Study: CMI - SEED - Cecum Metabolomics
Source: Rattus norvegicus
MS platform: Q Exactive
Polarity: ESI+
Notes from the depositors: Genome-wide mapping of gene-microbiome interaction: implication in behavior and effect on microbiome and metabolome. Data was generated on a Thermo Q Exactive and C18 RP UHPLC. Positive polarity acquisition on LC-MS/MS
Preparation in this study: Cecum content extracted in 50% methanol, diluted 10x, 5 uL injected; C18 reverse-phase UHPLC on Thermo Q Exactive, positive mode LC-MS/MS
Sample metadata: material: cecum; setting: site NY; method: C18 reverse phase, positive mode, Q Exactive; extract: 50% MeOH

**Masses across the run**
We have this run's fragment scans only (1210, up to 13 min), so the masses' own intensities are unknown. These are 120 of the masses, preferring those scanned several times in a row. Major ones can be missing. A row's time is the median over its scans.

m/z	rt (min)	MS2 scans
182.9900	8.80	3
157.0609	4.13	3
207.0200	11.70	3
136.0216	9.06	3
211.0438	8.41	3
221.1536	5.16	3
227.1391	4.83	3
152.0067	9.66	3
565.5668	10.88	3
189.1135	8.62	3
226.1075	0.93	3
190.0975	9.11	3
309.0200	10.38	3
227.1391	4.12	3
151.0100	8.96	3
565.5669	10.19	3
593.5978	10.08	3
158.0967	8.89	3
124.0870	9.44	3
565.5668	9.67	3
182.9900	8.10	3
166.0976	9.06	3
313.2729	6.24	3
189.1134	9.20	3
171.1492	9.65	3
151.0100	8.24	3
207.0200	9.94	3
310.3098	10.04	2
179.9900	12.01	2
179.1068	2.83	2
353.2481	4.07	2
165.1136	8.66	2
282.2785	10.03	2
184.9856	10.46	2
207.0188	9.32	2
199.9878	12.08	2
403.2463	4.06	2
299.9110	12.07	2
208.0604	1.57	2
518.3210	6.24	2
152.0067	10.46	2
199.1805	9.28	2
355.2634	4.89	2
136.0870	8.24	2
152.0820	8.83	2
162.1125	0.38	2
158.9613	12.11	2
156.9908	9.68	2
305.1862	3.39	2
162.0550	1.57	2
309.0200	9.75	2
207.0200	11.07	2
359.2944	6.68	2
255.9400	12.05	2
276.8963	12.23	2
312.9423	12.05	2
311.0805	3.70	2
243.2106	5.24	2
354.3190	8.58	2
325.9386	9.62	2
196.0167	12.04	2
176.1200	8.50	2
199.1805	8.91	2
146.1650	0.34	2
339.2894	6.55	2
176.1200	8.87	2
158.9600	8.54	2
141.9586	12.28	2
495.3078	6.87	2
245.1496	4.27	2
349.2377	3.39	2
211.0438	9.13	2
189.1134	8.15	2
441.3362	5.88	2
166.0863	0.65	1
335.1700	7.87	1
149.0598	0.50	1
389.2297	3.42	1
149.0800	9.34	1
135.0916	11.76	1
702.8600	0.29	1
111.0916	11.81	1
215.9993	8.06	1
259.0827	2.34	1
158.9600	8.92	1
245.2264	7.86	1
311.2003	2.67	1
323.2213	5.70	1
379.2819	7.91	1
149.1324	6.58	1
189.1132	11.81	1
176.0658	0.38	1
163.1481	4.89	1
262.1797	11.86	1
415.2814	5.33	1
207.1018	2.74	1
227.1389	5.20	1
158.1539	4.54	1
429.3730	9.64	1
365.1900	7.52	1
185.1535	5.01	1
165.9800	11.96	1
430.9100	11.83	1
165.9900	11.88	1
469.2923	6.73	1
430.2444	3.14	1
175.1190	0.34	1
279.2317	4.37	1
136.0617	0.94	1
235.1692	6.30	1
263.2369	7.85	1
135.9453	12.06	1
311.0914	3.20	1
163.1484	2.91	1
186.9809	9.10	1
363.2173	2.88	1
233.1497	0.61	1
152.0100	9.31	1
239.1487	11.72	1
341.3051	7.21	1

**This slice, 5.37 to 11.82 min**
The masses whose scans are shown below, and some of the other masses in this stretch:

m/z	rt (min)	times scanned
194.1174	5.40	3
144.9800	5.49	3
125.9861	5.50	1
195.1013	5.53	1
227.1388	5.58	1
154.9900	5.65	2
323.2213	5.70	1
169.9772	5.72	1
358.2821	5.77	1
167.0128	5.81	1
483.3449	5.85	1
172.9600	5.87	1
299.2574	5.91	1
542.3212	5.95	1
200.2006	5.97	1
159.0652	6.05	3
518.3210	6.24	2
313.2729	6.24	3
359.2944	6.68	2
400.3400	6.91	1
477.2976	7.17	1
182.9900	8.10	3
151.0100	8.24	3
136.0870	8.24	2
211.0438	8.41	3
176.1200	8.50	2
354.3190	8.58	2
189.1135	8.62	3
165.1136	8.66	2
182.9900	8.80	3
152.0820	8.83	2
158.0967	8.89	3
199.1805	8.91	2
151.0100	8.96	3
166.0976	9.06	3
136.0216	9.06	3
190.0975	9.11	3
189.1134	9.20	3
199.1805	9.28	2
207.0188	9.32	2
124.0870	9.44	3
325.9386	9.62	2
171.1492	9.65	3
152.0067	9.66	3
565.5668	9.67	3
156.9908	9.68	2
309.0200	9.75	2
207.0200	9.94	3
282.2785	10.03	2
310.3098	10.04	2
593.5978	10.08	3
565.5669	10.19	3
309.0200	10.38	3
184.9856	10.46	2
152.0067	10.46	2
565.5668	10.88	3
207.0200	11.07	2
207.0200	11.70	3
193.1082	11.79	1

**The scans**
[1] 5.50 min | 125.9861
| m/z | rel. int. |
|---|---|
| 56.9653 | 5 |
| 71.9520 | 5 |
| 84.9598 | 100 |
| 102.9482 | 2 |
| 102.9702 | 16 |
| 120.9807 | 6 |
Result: Reads as calcium adduct ion (CaC3H4NO2+).

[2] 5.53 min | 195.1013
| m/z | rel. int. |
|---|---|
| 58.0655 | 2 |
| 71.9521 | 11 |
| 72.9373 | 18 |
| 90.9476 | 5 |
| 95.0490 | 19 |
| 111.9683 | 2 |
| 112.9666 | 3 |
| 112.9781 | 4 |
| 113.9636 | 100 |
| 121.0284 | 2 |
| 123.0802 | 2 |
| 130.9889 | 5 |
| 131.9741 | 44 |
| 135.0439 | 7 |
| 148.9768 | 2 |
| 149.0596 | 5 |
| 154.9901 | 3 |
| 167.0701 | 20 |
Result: Likely formula C11H14O3 ([M+H]+, ion C11H15O3+). Some main peaks are unassigned, so the spectrum may be mixed.

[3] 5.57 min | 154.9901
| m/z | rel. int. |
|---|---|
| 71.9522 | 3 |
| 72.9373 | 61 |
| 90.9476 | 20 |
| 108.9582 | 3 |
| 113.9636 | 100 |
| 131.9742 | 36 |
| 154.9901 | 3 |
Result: Reads as inorganic or metal-containing ion.

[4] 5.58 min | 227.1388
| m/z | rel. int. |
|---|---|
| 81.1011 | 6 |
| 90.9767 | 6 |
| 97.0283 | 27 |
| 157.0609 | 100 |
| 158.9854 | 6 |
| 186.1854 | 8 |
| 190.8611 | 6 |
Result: Likely formula C11H18N2O3 ([M+H]+, ion C11H19N2O3+).
Fragment ions: 97.0283 C5H5O2+ loss of C6H14N2O; 157.0609 C6H9N2O3+ loss of C5H10
Structure candidates for C11H18N2O3 [M+H]+, most likely first: 0.11 Amobarbital, CCC1(CCC(C)C)C(=O)N=C(O)NC1=O; 0.89 not listed

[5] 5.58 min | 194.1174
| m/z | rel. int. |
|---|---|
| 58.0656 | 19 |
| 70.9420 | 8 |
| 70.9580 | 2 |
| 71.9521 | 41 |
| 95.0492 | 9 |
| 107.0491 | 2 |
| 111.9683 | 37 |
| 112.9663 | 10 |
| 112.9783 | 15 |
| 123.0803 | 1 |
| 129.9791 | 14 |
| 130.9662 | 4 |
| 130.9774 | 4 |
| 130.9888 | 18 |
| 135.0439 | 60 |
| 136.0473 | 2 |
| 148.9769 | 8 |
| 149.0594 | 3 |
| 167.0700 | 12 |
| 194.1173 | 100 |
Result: Likely formula C11H16NO2 ([M]+, ion C11H16NO2+).

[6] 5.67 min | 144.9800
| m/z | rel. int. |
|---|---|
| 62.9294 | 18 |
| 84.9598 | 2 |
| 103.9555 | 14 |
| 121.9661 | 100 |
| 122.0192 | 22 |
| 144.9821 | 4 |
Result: Reads as inorganic or metal-containing ion.

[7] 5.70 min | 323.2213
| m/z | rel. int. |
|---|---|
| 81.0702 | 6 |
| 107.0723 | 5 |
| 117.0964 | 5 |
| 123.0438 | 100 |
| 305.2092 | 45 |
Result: Likely formula C19H30O4 ([M+H]+, ion C19H31O4+).
Fragment ions: 81.0702 C6H9+; 123.0438 C7H7O2+
Structure candidates for C19H30O4 [M+H]+, most likely first: 0.24 1-(3,5-dihydroxyphenyl)-12-hydroxytridecan-2-one, CC(O)CCCCCCCCCC(=O)Cc1cc(O)cc(O)c1; 0.07 13-(3,5-dihydroxyphenyl)-12-hydroxytridecan-6-one, CCCCCC(=O)CCCCCC(O)Cc1cc(O)cc(O)c1; 0.69 not listed

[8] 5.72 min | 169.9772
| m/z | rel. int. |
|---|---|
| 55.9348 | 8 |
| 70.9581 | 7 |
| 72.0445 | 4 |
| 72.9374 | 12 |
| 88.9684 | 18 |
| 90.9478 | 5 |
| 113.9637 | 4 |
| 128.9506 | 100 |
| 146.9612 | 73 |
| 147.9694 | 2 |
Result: Reads as inorganic or metal-containing ion.

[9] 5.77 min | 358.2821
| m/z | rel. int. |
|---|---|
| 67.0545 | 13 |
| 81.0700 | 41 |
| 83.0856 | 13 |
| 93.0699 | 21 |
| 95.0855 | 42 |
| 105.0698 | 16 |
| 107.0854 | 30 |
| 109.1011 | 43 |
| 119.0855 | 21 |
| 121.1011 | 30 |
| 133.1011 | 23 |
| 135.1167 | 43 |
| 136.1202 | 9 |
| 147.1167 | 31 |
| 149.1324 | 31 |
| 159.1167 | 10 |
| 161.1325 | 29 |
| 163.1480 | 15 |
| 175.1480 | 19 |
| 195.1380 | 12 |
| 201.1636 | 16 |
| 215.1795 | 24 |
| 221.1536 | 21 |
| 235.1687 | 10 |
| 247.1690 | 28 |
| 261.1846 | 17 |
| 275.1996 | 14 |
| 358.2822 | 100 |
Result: Low-mass fragments fit 163.1480 C12H19+, 161.1325 C12H17+, 149.1324 C11H17+, 147.1167 C11H15+, 135.1167 C10H15+, 133.1011 C10H13+, 121.1011 C9H13+, 119.0855 C9H11+, 109.1011 C8H13+, 107.0854 C8H11+, 105.0698 C8H9+, 95.0855 C7H11+, 93.0699 C7H9+, 83.0856 C6H11+, 81.0700 C6H9+, 67.0545 C5H7+. No confident formula. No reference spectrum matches.

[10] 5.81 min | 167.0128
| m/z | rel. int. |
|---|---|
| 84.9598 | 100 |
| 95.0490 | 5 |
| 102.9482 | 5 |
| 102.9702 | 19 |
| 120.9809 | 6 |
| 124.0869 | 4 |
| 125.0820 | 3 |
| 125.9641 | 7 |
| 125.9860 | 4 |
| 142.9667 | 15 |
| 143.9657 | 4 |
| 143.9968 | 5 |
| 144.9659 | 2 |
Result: Reads as inorganic or metal-containing ion.

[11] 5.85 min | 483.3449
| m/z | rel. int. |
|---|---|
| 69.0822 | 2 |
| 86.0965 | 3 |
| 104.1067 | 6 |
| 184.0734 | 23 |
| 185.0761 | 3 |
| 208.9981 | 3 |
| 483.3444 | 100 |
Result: Low-mass fragments fit 104.1067 C5H14NO+, 86.0965 C5H12N+. Often a marker: 104.1067 (choline); isomers are possible. No confident formula. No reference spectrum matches.

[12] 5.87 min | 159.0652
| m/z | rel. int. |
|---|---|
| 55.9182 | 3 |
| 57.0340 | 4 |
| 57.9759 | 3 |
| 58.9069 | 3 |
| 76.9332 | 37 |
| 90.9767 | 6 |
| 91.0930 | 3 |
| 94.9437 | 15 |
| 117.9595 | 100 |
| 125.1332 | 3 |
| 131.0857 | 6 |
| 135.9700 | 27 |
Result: Reads as inorganic or metal-containing ion.

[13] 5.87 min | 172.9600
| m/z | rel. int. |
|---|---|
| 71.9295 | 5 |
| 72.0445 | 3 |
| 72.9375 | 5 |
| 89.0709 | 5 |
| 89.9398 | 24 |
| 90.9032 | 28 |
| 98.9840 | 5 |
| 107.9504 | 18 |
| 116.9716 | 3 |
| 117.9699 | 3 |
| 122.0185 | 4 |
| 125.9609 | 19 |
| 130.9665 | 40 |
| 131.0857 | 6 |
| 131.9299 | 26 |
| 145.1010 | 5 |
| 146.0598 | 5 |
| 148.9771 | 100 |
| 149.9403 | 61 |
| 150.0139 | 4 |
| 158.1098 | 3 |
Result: Reads as inorganic or metal-containing ion.

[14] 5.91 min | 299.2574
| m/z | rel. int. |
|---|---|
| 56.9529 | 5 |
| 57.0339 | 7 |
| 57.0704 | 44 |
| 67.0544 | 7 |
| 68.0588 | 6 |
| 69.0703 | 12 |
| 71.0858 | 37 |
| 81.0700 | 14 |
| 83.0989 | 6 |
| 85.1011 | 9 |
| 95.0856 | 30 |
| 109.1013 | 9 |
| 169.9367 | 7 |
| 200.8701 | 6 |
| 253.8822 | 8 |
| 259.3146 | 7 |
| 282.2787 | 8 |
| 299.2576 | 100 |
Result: Likely the lipid MG 15:0 (C18H36O4, [M+H-H2O]+).
Fragment ions: 57.0339 C3H5O+; 57.0704 C4H9+; 67.0544 C5H7+; 69.0703 C5H9+; 71.0858 C5H11+; 81.0700 C6H9+; 85.1011 C6H13+; 95.0856 C7H11+; 109.1013 C8H13+ loss of C10H22O3; 299.2576 C18H35O3+ precursor

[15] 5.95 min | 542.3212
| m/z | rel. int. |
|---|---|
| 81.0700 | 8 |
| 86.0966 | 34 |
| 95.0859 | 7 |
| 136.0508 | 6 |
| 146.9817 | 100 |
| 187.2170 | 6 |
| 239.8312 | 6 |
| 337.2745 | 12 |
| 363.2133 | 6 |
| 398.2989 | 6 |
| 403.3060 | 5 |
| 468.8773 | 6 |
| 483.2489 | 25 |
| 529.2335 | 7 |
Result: Likely formula C26H50NO7P ([M+Na]+, ion C26H50NNaO7P+). Likely class: Glycerophospholipids.
Fragment ions: 81.0700 C6H9+; 86.0966 C5H12N+; 95.0859 C7H11+; 146.9817 C2H5NaO4P+; 337.2745 C21H37O3+; 483.2489 C23H41NaO7P+ loss of C3H9N

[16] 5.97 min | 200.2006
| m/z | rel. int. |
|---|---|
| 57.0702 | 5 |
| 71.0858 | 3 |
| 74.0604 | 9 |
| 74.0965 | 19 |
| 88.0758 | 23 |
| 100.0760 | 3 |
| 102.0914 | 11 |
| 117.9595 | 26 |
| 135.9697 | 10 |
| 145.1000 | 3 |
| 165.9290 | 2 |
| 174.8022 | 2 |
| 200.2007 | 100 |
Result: Likely formula C12H25NO ([M+H]+, ion C12H26NO+). Likely class: Fatty Acyls.
Fragment ions: 57.0702 C4H9+ loss of C8H17NO; 71.0858 C5H11+ loss of C7H15NO; 74.0604 C3H8NO+ loss of C9H18; 74.0965 C4H12N+ loss of C8H14O; 88.0758 C4H10NO+ loss of C8H16; 100.0760 C5H10NO+ loss of C7H16; 102.0914 C5H12NO+ loss of C7H14; 200.2007 C12H26NO+ precursor
Structure candidates for C12H25NO [M+H]+, most likely first: 0.09 N,N-diethyloctanamide, CCCCCCCC(=O)N(CC)CC; 0.07 Dodecanamide, CCCCCCCCCCCC(N)=O; 0.84 not listed

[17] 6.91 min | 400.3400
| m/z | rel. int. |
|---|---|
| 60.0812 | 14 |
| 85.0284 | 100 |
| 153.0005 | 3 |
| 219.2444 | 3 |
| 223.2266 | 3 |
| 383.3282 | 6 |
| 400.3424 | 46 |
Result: Tentative composition C23H46NO4+. This scan alone may not settle the call.
Fragment ions: 60.0812 C3H10N+; 85.0284 C4H5O2+; 400.3424 C23H46NO4+ precursor

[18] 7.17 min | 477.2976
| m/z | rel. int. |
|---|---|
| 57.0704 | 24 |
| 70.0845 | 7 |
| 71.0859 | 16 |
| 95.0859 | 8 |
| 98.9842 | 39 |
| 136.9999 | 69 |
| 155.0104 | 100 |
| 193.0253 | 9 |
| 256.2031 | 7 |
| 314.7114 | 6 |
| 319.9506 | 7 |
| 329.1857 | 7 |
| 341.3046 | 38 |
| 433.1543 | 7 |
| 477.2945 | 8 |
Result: Ranked ion formulas (unconfirmed): C24H46O7P+ 0.57. The first would be C24H45O7P as [M+H]+. Under C24H46O7P+: assigned ions: 341.3046 C21H41O3+, 193.0253 C6H10O5P+, 155.0104 C3H8O5P+, 136.9999 C3H6O4P+, 98.9842 H4O4P+, 95.0859 C7H11+, 71.0859 C5H11+, 57.0704 C4H9+. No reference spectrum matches.

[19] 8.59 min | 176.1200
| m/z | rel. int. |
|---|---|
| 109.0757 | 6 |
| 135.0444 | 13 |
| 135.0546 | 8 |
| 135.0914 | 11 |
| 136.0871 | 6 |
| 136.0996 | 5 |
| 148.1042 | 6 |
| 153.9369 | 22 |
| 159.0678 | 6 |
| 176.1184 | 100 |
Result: Low-mass fragments fit 136.0871 C7H10N3+. No confident formula. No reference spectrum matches.

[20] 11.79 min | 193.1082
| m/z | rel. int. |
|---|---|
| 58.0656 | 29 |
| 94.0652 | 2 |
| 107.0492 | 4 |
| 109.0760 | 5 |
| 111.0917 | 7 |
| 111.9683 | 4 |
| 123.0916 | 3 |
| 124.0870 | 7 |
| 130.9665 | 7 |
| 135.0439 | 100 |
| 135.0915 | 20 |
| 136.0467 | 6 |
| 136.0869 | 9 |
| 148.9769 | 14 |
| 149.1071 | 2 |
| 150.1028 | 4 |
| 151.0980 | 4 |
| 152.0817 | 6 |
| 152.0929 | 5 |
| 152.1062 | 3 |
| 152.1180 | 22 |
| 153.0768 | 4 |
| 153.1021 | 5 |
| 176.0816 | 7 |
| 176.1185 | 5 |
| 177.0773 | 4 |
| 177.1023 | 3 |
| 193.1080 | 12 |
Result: Tentative composition C9H13N4O+. Another ion of the same compound would help confirm this.

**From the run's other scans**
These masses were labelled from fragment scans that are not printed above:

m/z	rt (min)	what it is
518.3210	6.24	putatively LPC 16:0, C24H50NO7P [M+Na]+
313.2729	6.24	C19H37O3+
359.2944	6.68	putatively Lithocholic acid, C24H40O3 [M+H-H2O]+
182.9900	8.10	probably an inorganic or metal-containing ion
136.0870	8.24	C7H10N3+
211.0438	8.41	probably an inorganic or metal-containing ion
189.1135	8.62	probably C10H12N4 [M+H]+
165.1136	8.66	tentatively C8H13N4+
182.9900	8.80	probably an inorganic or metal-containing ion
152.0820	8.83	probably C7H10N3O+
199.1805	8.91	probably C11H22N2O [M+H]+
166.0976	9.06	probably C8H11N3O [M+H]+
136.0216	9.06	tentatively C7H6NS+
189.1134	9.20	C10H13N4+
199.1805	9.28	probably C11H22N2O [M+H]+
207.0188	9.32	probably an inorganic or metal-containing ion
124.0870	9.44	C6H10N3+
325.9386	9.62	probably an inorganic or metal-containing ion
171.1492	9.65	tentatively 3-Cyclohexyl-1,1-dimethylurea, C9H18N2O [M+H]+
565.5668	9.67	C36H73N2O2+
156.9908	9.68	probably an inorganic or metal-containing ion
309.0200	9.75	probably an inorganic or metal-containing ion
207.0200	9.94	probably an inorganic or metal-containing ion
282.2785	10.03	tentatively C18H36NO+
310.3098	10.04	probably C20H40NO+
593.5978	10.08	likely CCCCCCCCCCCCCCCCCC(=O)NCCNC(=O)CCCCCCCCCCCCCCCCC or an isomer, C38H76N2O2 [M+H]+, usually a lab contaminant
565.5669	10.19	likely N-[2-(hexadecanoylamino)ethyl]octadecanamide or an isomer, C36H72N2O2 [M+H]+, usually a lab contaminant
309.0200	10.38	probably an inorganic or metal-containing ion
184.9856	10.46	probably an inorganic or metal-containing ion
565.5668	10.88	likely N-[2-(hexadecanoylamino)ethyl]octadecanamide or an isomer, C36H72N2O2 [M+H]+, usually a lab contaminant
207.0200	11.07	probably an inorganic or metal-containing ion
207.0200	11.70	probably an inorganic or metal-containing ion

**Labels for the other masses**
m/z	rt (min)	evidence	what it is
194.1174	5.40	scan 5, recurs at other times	probably C11H16NO2 [M]+ (perhaps background, or a peak's tail)
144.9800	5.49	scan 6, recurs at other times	probably an inorganic or metal-containing ion (perhaps background, or a peak's tail)
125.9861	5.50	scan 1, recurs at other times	probably a calcium adduct ion (perhaps background, or a peak's tail)
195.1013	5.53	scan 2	probably C11H14O3 [M+H]+ (the spectrum may be mixed)
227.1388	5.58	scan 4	probably C11H18N2O3 [M+H]+
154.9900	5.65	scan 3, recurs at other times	probably an inorganic or metal-containing ion (perhaps background, or a peak's tail)
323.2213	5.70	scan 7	probably C19H30O4 [M+H]+
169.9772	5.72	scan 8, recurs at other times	probably an inorganic or metal-containing ion (perhaps background, or a peak's tail)
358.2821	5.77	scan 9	not assigned
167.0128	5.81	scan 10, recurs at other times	probably an inorganic or metal-containing ion (perhaps background, or a peak's tail)
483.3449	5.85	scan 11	not assigned
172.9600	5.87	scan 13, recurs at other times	probably an inorganic or metal-containing ion (perhaps background, or a peak's tail)
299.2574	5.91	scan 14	likely MG 15:0, C18H36O4 [M+H-H2O]+
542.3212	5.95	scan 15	probably C26H50NO7P [M+Na]+
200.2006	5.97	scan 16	probably C12H25NO [M+H]+
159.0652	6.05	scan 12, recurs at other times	probably an inorganic or metal-containing ion (perhaps background, or a peak's tail)
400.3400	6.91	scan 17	tentatively C23H46NO4+
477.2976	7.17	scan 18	not assigned
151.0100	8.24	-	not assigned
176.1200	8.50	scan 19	not assigned
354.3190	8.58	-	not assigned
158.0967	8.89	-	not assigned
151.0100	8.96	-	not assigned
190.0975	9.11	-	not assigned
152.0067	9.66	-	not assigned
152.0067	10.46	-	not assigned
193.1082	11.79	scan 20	tentatively C9H13N4O+